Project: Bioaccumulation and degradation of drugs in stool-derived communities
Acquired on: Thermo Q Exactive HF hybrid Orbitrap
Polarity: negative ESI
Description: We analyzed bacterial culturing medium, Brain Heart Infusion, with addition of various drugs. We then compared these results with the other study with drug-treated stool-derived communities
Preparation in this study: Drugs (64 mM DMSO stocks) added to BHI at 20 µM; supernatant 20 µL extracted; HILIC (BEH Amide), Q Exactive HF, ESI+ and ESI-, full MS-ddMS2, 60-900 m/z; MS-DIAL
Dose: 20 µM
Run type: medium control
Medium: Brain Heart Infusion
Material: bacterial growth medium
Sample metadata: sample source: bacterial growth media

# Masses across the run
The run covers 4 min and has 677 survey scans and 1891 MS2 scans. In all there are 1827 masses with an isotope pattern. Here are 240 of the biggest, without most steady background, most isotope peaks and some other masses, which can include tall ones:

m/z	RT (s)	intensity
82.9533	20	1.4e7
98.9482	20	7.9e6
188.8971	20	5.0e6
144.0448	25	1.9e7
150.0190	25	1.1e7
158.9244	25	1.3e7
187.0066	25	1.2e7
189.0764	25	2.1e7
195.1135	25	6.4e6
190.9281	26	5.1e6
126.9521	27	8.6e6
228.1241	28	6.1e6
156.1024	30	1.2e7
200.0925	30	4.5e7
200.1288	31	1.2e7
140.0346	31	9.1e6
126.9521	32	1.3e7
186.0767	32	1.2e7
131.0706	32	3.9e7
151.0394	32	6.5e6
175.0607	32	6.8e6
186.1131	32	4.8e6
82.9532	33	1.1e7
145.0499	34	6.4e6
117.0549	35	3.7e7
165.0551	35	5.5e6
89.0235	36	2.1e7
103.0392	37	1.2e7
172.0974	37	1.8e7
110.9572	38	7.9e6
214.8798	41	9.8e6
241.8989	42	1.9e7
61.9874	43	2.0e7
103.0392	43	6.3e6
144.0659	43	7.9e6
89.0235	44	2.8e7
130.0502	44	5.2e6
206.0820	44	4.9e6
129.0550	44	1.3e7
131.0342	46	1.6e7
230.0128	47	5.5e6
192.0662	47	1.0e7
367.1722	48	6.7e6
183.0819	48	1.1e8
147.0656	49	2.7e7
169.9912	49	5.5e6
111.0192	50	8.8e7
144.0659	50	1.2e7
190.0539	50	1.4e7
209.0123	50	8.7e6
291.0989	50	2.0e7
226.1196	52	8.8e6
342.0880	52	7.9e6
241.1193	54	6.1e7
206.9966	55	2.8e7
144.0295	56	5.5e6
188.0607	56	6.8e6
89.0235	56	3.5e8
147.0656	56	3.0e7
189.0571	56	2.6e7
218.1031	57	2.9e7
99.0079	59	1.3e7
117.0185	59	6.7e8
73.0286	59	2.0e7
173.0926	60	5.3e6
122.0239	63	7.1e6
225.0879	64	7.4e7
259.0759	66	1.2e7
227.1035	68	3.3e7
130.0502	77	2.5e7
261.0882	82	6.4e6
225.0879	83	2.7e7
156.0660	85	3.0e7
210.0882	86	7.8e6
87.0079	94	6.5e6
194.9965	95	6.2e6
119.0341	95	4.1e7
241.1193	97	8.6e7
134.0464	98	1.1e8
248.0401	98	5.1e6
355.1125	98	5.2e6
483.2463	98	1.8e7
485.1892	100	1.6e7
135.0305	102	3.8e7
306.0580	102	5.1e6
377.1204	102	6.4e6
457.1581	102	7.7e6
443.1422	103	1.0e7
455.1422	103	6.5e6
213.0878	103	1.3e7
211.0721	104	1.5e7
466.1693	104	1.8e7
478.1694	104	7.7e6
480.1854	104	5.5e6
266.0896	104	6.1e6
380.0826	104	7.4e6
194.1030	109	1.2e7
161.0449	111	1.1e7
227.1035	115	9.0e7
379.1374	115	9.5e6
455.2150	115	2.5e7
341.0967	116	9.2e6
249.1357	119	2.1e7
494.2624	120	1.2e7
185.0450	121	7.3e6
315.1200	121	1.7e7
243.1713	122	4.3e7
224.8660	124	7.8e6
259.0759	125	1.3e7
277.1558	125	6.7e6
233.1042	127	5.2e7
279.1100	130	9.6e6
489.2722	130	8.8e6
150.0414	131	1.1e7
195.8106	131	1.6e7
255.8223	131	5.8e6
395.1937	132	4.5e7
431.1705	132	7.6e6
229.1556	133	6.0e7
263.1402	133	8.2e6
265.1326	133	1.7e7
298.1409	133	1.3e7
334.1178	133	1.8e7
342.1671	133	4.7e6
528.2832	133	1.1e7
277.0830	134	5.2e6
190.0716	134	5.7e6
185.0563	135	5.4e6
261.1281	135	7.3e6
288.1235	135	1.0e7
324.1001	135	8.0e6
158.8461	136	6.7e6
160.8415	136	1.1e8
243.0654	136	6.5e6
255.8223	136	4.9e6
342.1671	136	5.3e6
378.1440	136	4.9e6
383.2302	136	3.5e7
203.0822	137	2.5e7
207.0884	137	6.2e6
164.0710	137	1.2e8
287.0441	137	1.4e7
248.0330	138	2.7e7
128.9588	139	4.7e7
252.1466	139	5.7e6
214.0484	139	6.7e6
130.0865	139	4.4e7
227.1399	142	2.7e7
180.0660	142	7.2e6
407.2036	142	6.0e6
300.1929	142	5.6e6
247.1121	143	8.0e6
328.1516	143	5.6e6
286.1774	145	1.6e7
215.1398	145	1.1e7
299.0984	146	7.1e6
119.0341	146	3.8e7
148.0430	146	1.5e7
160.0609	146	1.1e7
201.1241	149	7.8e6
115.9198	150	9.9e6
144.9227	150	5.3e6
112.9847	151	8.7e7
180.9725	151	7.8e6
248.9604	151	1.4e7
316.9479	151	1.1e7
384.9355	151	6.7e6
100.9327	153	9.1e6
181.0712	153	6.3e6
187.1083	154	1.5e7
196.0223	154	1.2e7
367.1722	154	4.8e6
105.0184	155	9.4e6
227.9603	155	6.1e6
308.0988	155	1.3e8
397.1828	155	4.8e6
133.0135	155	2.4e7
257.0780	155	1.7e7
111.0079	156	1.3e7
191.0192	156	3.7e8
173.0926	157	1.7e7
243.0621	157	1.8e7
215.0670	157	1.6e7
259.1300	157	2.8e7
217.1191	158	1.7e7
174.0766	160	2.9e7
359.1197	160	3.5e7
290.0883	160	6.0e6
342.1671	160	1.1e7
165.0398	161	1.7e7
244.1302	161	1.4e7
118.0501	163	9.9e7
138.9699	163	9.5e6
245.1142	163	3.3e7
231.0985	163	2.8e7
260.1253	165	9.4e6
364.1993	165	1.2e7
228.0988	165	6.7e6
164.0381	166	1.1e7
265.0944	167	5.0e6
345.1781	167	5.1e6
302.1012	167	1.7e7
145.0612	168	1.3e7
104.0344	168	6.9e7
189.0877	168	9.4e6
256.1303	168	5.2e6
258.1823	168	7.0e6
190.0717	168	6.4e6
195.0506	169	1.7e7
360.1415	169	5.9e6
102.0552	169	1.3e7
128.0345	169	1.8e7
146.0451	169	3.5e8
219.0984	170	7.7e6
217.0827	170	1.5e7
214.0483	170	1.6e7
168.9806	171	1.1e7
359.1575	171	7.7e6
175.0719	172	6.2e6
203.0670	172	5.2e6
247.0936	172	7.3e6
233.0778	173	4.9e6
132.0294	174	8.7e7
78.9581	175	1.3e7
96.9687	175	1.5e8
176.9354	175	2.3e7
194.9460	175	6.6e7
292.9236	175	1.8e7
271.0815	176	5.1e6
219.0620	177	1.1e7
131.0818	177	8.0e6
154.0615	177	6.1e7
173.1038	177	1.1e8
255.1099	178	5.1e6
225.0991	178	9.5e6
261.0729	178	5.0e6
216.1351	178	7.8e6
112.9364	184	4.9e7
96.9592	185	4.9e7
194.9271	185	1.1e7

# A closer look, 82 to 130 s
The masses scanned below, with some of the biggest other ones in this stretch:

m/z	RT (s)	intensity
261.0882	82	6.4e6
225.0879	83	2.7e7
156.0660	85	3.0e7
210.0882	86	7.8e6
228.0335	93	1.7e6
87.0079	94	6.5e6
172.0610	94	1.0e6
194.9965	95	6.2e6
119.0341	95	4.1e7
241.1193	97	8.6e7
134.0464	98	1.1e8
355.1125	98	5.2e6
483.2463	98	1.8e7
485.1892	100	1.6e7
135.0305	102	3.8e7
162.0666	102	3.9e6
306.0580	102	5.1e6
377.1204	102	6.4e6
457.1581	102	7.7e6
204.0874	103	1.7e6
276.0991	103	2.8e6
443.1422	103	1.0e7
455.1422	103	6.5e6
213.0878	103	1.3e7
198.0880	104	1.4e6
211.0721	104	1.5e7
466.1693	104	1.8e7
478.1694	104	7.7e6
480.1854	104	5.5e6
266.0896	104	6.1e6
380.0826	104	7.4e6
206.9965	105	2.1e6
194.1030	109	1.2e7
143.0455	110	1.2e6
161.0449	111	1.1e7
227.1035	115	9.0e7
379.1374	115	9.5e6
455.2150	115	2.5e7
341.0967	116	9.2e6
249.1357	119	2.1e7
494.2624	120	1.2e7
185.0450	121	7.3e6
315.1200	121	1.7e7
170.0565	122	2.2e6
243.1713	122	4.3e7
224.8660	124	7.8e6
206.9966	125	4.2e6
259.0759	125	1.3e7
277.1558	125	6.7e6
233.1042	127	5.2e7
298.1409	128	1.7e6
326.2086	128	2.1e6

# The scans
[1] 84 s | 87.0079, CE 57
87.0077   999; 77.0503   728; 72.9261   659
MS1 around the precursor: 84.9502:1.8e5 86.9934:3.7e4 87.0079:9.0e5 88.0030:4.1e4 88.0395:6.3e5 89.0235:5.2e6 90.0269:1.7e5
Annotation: Composition C3H3O3-; not identified further. Possibly formed in the source.

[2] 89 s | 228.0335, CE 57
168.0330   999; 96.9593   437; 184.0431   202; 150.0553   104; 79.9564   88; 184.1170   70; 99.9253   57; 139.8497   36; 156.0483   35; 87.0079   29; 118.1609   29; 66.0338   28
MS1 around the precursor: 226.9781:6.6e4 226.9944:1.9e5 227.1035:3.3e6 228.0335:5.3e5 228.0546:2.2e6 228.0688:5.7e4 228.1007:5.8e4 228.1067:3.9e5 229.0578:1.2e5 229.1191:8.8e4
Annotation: Composition C9H10NO4S-; not identified further. This scan alone may not settle the call. The spectrum may be mixed.

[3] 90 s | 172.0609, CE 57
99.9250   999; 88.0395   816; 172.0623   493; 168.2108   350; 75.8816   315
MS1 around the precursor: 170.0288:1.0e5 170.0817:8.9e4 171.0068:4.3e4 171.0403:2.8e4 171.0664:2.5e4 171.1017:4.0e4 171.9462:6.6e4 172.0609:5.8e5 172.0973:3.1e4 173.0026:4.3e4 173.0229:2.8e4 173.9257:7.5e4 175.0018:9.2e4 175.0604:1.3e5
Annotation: Composition C7H10NO4-; not identified further. This scan alone may not settle the call. Some main peaks are unassigned, so the spectrum may be mixed.

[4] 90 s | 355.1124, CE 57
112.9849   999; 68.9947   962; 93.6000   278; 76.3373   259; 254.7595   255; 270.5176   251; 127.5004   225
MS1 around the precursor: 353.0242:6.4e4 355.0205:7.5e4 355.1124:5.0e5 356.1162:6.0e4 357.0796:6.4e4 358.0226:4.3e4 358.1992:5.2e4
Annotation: Composition C13H18F3N2O6-; not identified further. Estimated probability 0.98. Class: Carboxylic acids and derivatives. Another ion of the same compound would help confirm this.
Assigned peaks: 68.9947 CF3-; 112.9849 C2F3O2-

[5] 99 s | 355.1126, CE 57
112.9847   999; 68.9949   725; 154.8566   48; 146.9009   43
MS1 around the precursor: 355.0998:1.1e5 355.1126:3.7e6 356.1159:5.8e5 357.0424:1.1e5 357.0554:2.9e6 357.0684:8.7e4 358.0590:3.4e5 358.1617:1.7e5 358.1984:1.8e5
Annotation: Likely formula C11H18N2O4 ([M+CF3COO]-, ion C13H18F3N2O6-). Estimated probability 0.93. Class: Carboxylic acids and derivatives. Another ion of the same compound would help confirm this.
Assigned peaks: 68.9949 CF3-; 112.9847 C2F3O2-

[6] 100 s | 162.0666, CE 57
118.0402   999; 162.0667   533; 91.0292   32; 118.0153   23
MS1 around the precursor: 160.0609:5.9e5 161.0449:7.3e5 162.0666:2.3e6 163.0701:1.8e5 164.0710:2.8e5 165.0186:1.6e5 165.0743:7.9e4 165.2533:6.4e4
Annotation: Best ion formula, uncertain: C8H8N3O-. Estimated probability 0.72.
Assigned peaks: 118.0402 C6H4N3- (loss of C2H4O); 162.0667 C8H8N3O- precursor

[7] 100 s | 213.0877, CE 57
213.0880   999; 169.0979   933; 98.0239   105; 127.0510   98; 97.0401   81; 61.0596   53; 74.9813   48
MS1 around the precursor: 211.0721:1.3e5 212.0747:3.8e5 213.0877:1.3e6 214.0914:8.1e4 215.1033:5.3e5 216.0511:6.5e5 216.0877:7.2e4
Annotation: Likely formula C9H14N2O4 ([M-H]-, ion C9H13N2O4-). Estimated probability 0.97.
Ranked candidates for C9H14N2O4 [M-H]-: Cairomycin A, CC(C)C1NC(=O)C(CC(=O)O)NC1=O 0.36; 3-(5-ethyl-3,6-dioxopiperazin-2-yl)propanoic acid, CCC1NC(=O)C(CCC(=O)O)NC1=O 0.04; CC1NC(=O)C(CCCC(=O)O)NC1=O (in silico) 0.03; other 0.57
Assigned peaks: 97.0401 C4H5N2O- (loss of C5H8O3); 98.0239 C4H4NO2- (loss of C5H9NO2); 127.0510 C5H7N2O2- (loss of C4H6O2); 169.0979 C8H13N2O2- (loss of CO2); 213.0880 C9H13N2O4- precursor

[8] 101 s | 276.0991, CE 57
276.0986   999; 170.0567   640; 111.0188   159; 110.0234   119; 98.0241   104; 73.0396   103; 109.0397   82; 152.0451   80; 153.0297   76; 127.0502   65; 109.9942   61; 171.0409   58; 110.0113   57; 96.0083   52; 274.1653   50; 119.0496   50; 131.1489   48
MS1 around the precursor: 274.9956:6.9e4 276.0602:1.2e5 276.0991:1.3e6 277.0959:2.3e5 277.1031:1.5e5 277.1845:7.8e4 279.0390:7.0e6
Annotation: Likely formula C13H15N3O4 ([M-H]-, ion C13H14N3O4-). Estimated probability 0.90. Class: Carboxylic acids and derivatives.
Ranked candidates for C13H15N3O4 [M-H]-: NC(=O)CC1NC(=O)C(Cc2ccc(O)cc2)NC1=O (in silico) 0.18; O=C1CNC(=O)C(Cc2ccc(O)cc2)NC(=O)CN1 (in silico) 0.03; other 0.79
Assigned peaks: 73.0396 C2H5N2O-; 96.0083 C4H2NO2- (loss of C9H12N2O2); 98.0241 C4H4NO2- (loss of C9H10N2O2); 109.0397 C5H5N2O- (loss of C8H9NO3); 110.0234 C5H4NO2- (loss of C8H10N2O2); 111.0188 C4H3N2O2- (loss of C9H11NO2); 119.0496 C8H7O- (loss of C5H7N3O3); 127.0502 C5H7N2O2- (loss of C8H7NO2); 152.0451 C6H6N3O2- (loss of C7H8O2); 153.0297 C6H5N2O3- (loss of C7H9NO); 170.0567 C6H8N3O3- (loss of C7H6O); 171.0409 C6H7N2O4- (loss of C7H7N); 276.0986 C13H14N3O4- precursor

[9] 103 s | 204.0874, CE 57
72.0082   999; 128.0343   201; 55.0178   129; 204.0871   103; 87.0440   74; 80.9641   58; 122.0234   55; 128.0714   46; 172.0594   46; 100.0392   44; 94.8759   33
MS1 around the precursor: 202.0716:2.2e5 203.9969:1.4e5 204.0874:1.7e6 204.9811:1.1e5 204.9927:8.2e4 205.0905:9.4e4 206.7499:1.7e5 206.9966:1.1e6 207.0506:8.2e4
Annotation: Composition C8H14NO5-; not identified further. Estimated probability 0.99. Class: Carboxylic acids and derivatives.
Assigned peaks: 55.0178 C3H3O- (loss of C5H11NO4); 72.0082 C2H2NO2- (loss of C6H12O3); 87.0440 C4H7O2- (loss of C4H7NO3); 100.0392 C4H6NO2- (loss of C4H8O3); 122.0234 C6H4NO2-; 128.0343 C5H6NO3- (loss of C3H8O2); 128.0714 C6H10NO2- (loss of C2H4O3); 172.0594 C7H10NO4- (loss of CH4O); 204.0871 C8H14NO5- precursor

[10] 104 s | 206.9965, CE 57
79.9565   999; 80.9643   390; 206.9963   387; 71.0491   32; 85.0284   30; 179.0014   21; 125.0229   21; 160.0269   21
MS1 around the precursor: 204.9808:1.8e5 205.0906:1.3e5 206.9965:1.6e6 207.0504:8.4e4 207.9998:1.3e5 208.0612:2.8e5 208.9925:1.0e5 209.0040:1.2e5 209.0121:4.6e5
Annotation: Likely formula C6H8O6S ([M-H]-, ion C6H7O6S-). Estimated probability 0.99.
Ranked candidates for C6H8O6S [M-H]-: furaneol sulfate, CC1=C(OS(=O)(=O)O)C(=O)C(C)O1 0.10; 4.5-Dimethyl-3-hydroxy-2,5-dihydrofuran-2-one sulfate, CC1=C(OS(=O)(=O)O)C(=O)OC1C 0.08; other 0.82
Assigned peaks: 80.9643 HO3S- (loss of C6H6O3); 206.9963 C6H7O6S- precursor

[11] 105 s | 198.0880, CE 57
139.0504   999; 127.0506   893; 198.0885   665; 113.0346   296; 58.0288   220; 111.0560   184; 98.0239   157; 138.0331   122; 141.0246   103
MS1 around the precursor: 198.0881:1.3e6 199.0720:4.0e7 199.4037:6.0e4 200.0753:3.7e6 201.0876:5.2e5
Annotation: Composition C8H12N3O3-; not identified further. Estimated probability 1.00. Class: Carboxylic acids and derivatives.
Assigned peaks: 58.0288 C2H4NO- (loss of C6H8N2O2); 98.0239 C4H4NO2- (loss of C4H8N2O); 111.0560 C5H7N2O- (loss of C3H5NO2); 113.0346 C4H5N2O2- (loss of C4H7NO); 127.0506 C5H7N2O2- (loss of C3H5NO); 139.0504 C6H7N2O2- (loss of C2H5NO); 198.0885 C8H12N3O3- precursor

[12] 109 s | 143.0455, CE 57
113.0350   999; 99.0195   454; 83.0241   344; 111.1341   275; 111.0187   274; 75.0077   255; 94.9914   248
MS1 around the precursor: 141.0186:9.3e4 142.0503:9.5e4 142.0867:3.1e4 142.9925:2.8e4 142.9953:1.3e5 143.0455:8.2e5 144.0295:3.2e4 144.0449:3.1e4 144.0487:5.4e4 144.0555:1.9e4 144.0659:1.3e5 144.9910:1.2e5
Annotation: Composition C5H7N2O3-; not identified further. Estimated probability 0.96.
Assigned peaks: 75.0077 C2H3O3- (loss of C3H4N2); 83.0241 C3H3N2O- (loss of C2H4O2); 99.0195 C3H3N2O2- (loss of C2H4O); 111.0187 C4H3N2O2- (loss of CH4O); 113.0350 C4H5N2O2- (loss of CH2O)

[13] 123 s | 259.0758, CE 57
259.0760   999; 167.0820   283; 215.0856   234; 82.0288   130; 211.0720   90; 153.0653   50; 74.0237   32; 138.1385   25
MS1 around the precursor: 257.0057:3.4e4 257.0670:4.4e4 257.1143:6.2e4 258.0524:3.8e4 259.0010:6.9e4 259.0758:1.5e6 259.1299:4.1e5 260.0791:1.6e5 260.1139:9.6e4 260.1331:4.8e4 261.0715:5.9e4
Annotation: Composition C10H15N2O4S-; not identified further. Estimated probability 1.00. Class: Carboxylic acids and derivatives.
Assigned peaks: 74.0237 C2H4NO2- (loss of C8H11NO2S); 82.0288 C4H4NO- (loss of C6H11NO3S); 153.0653 C7H9N2O2- (loss of C3H6O2S); 167.0820 C8H11N2O2- (loss of C2H4O2S); 211.0720 C9H11N2O4- (loss of CH4S); 215.0856 C9H15N2O2S- (loss of CO2); 259.0760 C10H15N2O4S- precursor

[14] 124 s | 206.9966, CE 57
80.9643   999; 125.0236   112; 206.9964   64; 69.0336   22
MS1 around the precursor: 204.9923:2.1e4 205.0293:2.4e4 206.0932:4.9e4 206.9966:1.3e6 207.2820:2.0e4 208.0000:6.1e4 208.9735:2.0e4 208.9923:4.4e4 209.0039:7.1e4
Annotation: Composition C6H7O6S-; not identified further. Estimated probability 1.00.
Assigned peaks: 80.9643 HO3S- (loss of C6H6O3); 125.0236 C6H5O3- (loss of H2O3S); 206.9964 C6H7O6S- precursor

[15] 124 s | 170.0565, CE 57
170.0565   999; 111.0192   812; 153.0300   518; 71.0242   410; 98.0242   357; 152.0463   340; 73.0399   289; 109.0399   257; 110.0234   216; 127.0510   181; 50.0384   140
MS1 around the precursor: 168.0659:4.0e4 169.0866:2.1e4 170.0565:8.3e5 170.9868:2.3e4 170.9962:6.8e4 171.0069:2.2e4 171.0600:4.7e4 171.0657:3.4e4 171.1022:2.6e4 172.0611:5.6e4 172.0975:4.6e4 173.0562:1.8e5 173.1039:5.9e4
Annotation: Composition C6H8N3O3-; not identified further. Estimated probability 1.00. Class: Carboxylic acids and derivatives.
Assigned peaks: 71.0242 C2H3N2O- (loss of C4H5NO2); 73.0399 C2H5N2O- (loss of C4H3NO2); 98.0242 C4H4NO2- (loss of C2H4N2O); 109.0399 C5H5N2O- (loss of CH3NO2); 110.0234 C5H4NO2- (loss of CH4N2O); 111.0192 C4H3N2O2- (loss of C2H5NO); 127.0510 C5H7N2O2- (loss of HNCO); 152.0463 C6H6N3O2- (loss of H2O); 153.0300 C6H5N2O3- (loss of NH3); 170.0565 C6H8N3O3- precursor

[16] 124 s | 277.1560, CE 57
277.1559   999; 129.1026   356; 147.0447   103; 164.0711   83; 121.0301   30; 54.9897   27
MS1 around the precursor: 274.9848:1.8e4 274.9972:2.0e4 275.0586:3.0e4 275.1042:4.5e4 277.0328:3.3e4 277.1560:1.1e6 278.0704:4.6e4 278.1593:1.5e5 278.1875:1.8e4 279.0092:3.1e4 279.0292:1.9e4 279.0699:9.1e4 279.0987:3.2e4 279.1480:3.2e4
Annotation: Composition C15H21N2O3-; not identified further. Estimated probability 1.00. Class: Carboxylic acids and derivatives.
Assigned peaks: 129.1026 C6H13N2O- (loss of C9H8O2); 147.0447 C9H7O2- (loss of C6H14N2O); 164.0711 C9H10NO2- (loss of C6H11NO); 277.1559 C15H21N2O3- precursor

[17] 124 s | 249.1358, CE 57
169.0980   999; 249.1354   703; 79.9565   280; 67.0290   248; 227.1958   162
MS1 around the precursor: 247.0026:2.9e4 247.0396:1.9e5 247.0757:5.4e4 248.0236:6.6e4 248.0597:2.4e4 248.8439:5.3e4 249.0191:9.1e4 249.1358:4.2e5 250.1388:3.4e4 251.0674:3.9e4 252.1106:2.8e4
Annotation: Likely formula C12H18N4O2 ([M-H]-, ion C12H17N4O2-). Estimated probability 0.97. Class: Carboxylic acids and derivatives.
Ranked candidates for C12H18N4O2 [M-H]-: Cyclo(histidyl-leucyl), CC(C)CC1NC(=O)C(Cc2cnc[nH]2)NC1=O 0.46; 3-tert-butyl-6-(1H-imidazol-5-ylmethyl)piperazine-2,5-dione, CC(C)(C)C1NC(=O)C(Cc2cnc[nH]2)NC1=O 0.08; 3-butyl-6-(1H-imidazol-5-ylmethyl)piperazine-2,5-dione, CCCCC1NC(=O)C(Cc2cnc[nH]2)NC1=O 0.04; other 0.42
Assigned peaks: 67.0290 C3H3N2- (loss of C9H14N2O2); 169.0980 C8H13N2O2- (loss of C4H4N2); 249.1354 C12H17N4O2- precursor

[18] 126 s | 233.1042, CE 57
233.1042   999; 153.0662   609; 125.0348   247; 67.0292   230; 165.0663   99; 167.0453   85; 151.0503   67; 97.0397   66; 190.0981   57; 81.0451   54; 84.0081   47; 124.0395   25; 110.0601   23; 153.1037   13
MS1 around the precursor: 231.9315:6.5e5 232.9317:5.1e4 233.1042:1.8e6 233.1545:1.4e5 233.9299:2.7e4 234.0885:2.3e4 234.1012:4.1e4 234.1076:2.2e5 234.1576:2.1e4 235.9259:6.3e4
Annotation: C11H14N4O2, [M-H]-: Cyclo(his-pro) or an isomer (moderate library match). O=C1NC(Cc2cnc[nH]2)C(=O)N2CCCC12. Compound class: Carboxylic acids and derivatives.
Assigned peaks: 67.0292 C3H3N2- (loss of C8H10N2O2); 81.0451 C4H5N2- (loss of C7H8N2O2); 84.0081 C3H2NO2- (loss of C8H11N3); 97.0397 C4H5N2O- (loss of C7H8N2O); 125.0348 C5H5N2O2- (loss of C6H8N2); 151.0503 C7H7N2O2- (loss of C4H6N2); 153.0662 C7H9N2O2- (loss of C4H4N2); 165.0663 C8H9N2O2- (loss of C3H4N2); 190.0981 C10H12N3O- (loss of HNCO); 233.1042 C11H13N4O2- precursor

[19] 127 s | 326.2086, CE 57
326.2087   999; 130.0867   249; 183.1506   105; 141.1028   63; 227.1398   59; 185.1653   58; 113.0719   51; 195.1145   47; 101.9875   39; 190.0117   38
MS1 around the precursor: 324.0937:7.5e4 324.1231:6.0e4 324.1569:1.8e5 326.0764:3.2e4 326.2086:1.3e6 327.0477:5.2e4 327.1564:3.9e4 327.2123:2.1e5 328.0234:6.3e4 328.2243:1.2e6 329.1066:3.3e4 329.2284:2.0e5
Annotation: Likely formula C16H29N3O4 ([M-H]-, ion C16H28N3O4-). Estimated probability 0.96.
Ranked candidates for C16H29N3O4 [M-H]-: Diprotin B, CC(C)CC(NC(=O)C1CCCN1C(=O)C(N)C(C)C)C(=O)O 0.07; CCC(C)C(NC(=O)C1CCCN1C(=O)C(N)C(C)C)C(=O)O 0.05; other 0.88
Assigned peaks: 113.0719 C5H9N2O-; 130.0867 C6H12NO2- (loss of C10H16N2O2); 141.1028 C7H13N2O- (loss of C9H15NO3); 185.1653 C10H21N2O- (loss of C6H7NO3); 227.1398 C11H19N2O3- (loss of C5H9NO); 326.2087 C16H28N3O4- precursor

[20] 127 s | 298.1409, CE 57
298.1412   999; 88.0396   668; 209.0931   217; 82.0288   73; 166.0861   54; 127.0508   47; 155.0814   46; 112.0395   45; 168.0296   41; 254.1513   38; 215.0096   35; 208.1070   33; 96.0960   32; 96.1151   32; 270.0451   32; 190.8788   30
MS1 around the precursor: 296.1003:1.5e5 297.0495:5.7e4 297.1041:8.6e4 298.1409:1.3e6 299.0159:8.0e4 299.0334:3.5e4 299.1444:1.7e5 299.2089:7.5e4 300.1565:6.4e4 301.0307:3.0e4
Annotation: Composition C13H20N3O5-; not identified further. Estimated probability 1.00.
Assigned peaks: 82.0288 C4H4NO-; 88.0396 C3H6NO2-; 112.0395 C5H6NO2- (loss of C8H14N2O3); 127.0508 C5H7N2O2- (loss of C8H13NO3); 155.0814 C7H11N2O2- (loss of C6H9NO3); 166.0861 C9H12NO2- (loss of C4H8N2O3); 168.0296 C7H6NO4- (loss of C6H14N2O); 208.1070 C10H14N3O2- (loss of C3H6O3); 209.0931 C10H13N2O3- (loss of C3H7NO2); 298.1412 C13H20N3O5- precursor

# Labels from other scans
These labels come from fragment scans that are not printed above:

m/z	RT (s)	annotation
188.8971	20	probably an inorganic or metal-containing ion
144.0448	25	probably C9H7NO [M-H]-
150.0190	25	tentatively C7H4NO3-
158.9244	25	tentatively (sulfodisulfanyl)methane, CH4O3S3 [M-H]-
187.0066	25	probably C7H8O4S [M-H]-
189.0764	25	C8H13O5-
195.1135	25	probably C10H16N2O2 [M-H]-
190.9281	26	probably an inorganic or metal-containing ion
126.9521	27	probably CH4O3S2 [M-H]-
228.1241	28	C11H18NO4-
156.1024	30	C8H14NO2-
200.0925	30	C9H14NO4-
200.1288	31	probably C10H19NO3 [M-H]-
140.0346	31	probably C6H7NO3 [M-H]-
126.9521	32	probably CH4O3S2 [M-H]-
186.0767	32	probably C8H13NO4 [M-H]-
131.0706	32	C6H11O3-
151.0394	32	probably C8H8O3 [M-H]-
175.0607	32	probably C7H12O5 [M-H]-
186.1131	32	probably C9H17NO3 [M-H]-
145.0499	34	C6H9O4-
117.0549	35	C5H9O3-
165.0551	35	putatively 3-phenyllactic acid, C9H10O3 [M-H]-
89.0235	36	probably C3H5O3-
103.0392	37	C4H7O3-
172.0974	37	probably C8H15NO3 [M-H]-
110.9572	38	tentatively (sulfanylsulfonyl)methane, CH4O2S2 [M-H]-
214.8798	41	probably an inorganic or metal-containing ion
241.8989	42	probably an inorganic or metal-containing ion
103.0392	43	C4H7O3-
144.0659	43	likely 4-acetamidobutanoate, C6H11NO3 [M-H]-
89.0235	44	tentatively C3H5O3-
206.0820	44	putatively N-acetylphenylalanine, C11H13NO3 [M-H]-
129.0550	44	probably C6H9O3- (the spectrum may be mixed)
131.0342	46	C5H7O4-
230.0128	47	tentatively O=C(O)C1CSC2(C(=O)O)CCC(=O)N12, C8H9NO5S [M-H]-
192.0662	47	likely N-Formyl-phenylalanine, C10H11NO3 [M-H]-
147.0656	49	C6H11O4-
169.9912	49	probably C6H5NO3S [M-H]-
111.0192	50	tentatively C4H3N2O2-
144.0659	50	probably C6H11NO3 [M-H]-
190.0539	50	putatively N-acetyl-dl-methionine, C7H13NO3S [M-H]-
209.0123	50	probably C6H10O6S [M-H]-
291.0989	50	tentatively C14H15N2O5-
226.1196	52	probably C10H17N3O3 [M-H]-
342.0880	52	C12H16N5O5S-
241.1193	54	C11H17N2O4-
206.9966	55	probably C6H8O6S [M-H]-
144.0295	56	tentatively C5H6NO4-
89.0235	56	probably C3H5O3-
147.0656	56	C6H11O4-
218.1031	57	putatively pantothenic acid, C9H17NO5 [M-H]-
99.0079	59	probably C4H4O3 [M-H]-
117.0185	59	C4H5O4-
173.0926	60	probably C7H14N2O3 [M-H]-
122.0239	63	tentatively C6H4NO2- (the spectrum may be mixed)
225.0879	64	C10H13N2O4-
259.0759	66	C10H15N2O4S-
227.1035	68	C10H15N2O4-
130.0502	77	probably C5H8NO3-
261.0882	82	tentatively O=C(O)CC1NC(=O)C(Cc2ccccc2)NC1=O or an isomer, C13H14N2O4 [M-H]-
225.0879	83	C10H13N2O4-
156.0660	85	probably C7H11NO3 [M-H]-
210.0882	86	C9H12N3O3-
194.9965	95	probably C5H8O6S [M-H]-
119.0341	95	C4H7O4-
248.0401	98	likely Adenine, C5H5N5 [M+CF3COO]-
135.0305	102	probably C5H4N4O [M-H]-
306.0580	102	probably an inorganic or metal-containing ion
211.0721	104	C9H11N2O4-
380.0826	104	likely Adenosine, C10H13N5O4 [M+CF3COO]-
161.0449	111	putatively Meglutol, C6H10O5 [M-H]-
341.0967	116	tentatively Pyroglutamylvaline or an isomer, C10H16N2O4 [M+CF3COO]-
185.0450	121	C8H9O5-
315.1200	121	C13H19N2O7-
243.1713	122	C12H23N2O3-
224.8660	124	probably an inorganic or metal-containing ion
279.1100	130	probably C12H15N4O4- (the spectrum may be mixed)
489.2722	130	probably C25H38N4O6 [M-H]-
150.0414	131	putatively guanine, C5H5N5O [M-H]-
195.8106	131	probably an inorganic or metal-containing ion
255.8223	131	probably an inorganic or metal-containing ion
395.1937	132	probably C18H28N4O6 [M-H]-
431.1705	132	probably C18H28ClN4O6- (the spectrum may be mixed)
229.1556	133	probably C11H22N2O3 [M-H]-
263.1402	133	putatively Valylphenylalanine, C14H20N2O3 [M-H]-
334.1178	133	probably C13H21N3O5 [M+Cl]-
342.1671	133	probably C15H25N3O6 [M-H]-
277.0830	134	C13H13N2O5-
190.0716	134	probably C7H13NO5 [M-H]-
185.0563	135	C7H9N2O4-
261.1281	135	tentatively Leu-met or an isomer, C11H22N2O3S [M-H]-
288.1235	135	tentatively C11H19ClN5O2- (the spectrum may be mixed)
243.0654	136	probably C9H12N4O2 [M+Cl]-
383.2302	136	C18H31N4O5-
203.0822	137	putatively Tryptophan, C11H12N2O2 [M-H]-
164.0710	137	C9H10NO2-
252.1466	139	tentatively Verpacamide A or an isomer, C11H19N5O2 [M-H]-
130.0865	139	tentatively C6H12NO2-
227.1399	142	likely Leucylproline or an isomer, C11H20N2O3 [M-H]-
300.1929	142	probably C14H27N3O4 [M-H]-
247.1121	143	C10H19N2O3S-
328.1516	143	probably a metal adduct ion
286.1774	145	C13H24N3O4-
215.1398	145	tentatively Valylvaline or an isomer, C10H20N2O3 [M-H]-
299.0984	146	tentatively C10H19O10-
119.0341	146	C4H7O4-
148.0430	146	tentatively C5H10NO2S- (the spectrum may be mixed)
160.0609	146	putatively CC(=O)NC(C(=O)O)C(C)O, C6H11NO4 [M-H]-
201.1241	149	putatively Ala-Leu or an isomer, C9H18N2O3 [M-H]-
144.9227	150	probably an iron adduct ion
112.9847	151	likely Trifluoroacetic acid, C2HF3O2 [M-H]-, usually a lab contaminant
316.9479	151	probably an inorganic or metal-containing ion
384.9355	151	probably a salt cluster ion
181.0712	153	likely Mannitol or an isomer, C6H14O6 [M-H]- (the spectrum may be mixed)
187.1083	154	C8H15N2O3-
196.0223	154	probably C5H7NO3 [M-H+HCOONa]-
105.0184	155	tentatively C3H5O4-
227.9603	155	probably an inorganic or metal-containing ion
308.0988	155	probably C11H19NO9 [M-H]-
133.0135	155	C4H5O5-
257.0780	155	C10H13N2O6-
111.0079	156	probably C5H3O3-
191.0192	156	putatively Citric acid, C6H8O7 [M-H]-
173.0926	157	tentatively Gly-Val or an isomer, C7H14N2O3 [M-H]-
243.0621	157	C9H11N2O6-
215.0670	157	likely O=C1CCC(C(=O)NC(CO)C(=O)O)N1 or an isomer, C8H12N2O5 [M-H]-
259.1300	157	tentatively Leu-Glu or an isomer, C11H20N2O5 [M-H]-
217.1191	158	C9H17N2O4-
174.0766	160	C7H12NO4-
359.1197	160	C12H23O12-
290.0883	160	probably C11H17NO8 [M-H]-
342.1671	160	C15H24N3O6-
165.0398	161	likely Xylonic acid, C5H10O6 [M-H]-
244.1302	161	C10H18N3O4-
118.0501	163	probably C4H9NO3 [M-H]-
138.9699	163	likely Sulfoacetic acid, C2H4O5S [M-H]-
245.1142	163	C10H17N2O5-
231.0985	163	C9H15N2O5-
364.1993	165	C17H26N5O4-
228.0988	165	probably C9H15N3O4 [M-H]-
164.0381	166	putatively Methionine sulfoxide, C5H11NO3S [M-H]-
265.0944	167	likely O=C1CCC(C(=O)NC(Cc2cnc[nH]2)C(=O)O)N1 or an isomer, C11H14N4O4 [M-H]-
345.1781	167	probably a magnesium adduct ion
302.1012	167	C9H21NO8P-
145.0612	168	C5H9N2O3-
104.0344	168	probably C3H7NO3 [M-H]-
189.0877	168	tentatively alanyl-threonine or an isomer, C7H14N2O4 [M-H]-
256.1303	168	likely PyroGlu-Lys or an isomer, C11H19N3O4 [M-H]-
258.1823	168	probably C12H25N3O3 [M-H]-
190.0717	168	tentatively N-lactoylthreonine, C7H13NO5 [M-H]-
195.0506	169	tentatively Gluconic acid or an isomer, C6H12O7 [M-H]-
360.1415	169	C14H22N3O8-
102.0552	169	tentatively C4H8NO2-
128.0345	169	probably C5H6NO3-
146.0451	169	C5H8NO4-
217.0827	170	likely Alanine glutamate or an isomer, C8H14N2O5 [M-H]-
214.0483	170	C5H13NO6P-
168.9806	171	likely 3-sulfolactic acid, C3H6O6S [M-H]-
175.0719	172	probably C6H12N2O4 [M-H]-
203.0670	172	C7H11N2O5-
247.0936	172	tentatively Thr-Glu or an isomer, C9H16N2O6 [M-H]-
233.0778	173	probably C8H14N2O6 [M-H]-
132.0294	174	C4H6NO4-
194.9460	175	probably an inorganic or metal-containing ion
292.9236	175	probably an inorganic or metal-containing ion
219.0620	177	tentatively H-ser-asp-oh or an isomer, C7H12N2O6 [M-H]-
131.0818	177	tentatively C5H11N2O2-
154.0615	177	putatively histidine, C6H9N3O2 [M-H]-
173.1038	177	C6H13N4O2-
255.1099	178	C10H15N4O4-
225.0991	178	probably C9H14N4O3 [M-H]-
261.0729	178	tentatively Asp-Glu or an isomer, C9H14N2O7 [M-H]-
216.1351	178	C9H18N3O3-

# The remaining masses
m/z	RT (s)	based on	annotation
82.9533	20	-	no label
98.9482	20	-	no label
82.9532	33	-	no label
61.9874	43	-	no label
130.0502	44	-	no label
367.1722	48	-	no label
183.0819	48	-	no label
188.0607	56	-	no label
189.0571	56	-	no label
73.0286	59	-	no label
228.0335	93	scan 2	probably C9H10NO4S- (the spectrum may be mixed)
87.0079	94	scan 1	probably C3H3O3-
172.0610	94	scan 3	probably C7H10NO4- (the spectrum may be mixed)
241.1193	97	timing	probably [M-H]- of the molecule that gives 355.1125 (C11H18N2O4)
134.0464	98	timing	probably [M-H]- of the molecule that gives 248.0401 (likely Adenine)
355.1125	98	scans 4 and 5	probably C11H18N2O4 [M+CF3COO]-
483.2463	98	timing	probably [2M-H]- of the molecule that gives 355.1125 (C11H18N2O4)
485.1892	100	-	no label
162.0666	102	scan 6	tentatively C8H8N3O-
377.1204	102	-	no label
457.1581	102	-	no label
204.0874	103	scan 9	C8H14NO5-
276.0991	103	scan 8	probably C13H15N3O4 [M-H]-
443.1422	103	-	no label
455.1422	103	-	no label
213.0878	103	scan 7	probably C9H14N2O4 [M-H]-
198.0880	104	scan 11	C8H12N3O3-
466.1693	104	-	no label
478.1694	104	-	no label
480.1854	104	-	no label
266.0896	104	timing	probably [M-H]- of the molecule that gives 380.0826 (likely Adenosine)
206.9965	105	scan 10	probably C6H8O6S [M-H]-
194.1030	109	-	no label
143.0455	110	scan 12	C5H7N2O3-
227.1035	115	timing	probably [M-H]- of the molecule that gives 341.0967 (tentatively Pyroglutamylvaline or an isomer)
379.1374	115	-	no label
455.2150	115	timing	probably [2M-H]- of the molecule that gives 341.0967 (tentatively Pyroglutamylvaline or an isomer)
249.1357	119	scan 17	probably C12H18N4O2 [M-H]-
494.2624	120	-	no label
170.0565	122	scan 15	C6H8N3O3-
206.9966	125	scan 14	C6H7O6S-
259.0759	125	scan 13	C10H15N2O4S-
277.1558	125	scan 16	C15H21N2O3-
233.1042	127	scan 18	tentatively Cyclo(his-pro) or an isomer, C11H14N4O2 [M-H]-
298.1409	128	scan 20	C13H20N3O5-
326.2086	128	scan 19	probably C16H29N3O4 [M-H]-
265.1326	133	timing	probably [M+Cl]- of the molecule that gives 229.1556 (C11H22N2O3)
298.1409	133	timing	probably [M-H]- of the molecule that gives 334.1178 (C13H21N3O5)
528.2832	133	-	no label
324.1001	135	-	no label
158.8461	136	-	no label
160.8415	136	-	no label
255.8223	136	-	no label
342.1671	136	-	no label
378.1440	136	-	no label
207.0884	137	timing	probably [M-H]- of the molecule that gives 243.0654 (C9H12N4O2)
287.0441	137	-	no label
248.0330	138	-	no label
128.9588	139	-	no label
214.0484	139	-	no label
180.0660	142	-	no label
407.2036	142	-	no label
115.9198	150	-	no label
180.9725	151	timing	probably [M-H+HCOONa]- of the molecule that gives 112.9847 (likely Trifluoroacetic acid), usually a lab contaminant
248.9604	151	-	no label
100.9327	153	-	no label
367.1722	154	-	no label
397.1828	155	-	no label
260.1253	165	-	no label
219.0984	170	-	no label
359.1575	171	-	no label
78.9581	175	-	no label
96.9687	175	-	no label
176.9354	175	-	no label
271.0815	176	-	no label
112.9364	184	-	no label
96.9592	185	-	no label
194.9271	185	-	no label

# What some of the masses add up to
- At 98 s, 2 masses probably come from one molecule, likely Adenine (C5H5N5): 248.0401 [M+CF3COO]- and 134.0464 [M-H]-.
- At 98 s, 3 masses probably come from one molecule, C11H18N2O4: 355.1125 [M+CF3COO]-, 241.1193 [M-H]- and 483.2463 [2M-H]-.
- At 104 s, 2 masses probably come from one molecule, likely Adenosine (C10H13N5O4): 380.0826 [M+CF3COO]- and 266.0896 [M-H]-.
- At 116 s, 3 masses probably come from one molecule, tentatively Pyroglutamylvaline or an isomer (C10H16N2O4): 341.0967 [M+CF3COO]-, 227.1035 [M-H]- and 455.2150 [2M-H]-.
- At 133 s, 2 masses probably come from one molecule, C11H22N2O3: 229.1556 [M-H]- and 265.1326 [M+Cl]-.
- At 133 s, 2 masses probably come from one molecule, C13H21N3O5: 334.1178 [M+Cl]- and 298.1409 [M-H]-.
- At 136 s, 2 masses probably come from one molecule, C9H12N4O2: 243.0654 [M+Cl]- and 207.0884 [M-H]-.
- At 151 s, 2 masses probably come from one molecule, likely Trifluoroacetic acid (C2HF3O2), usually a lab contaminant: 112.9847 [M-H]- and 180.9725 [M-H+HCOONa]-.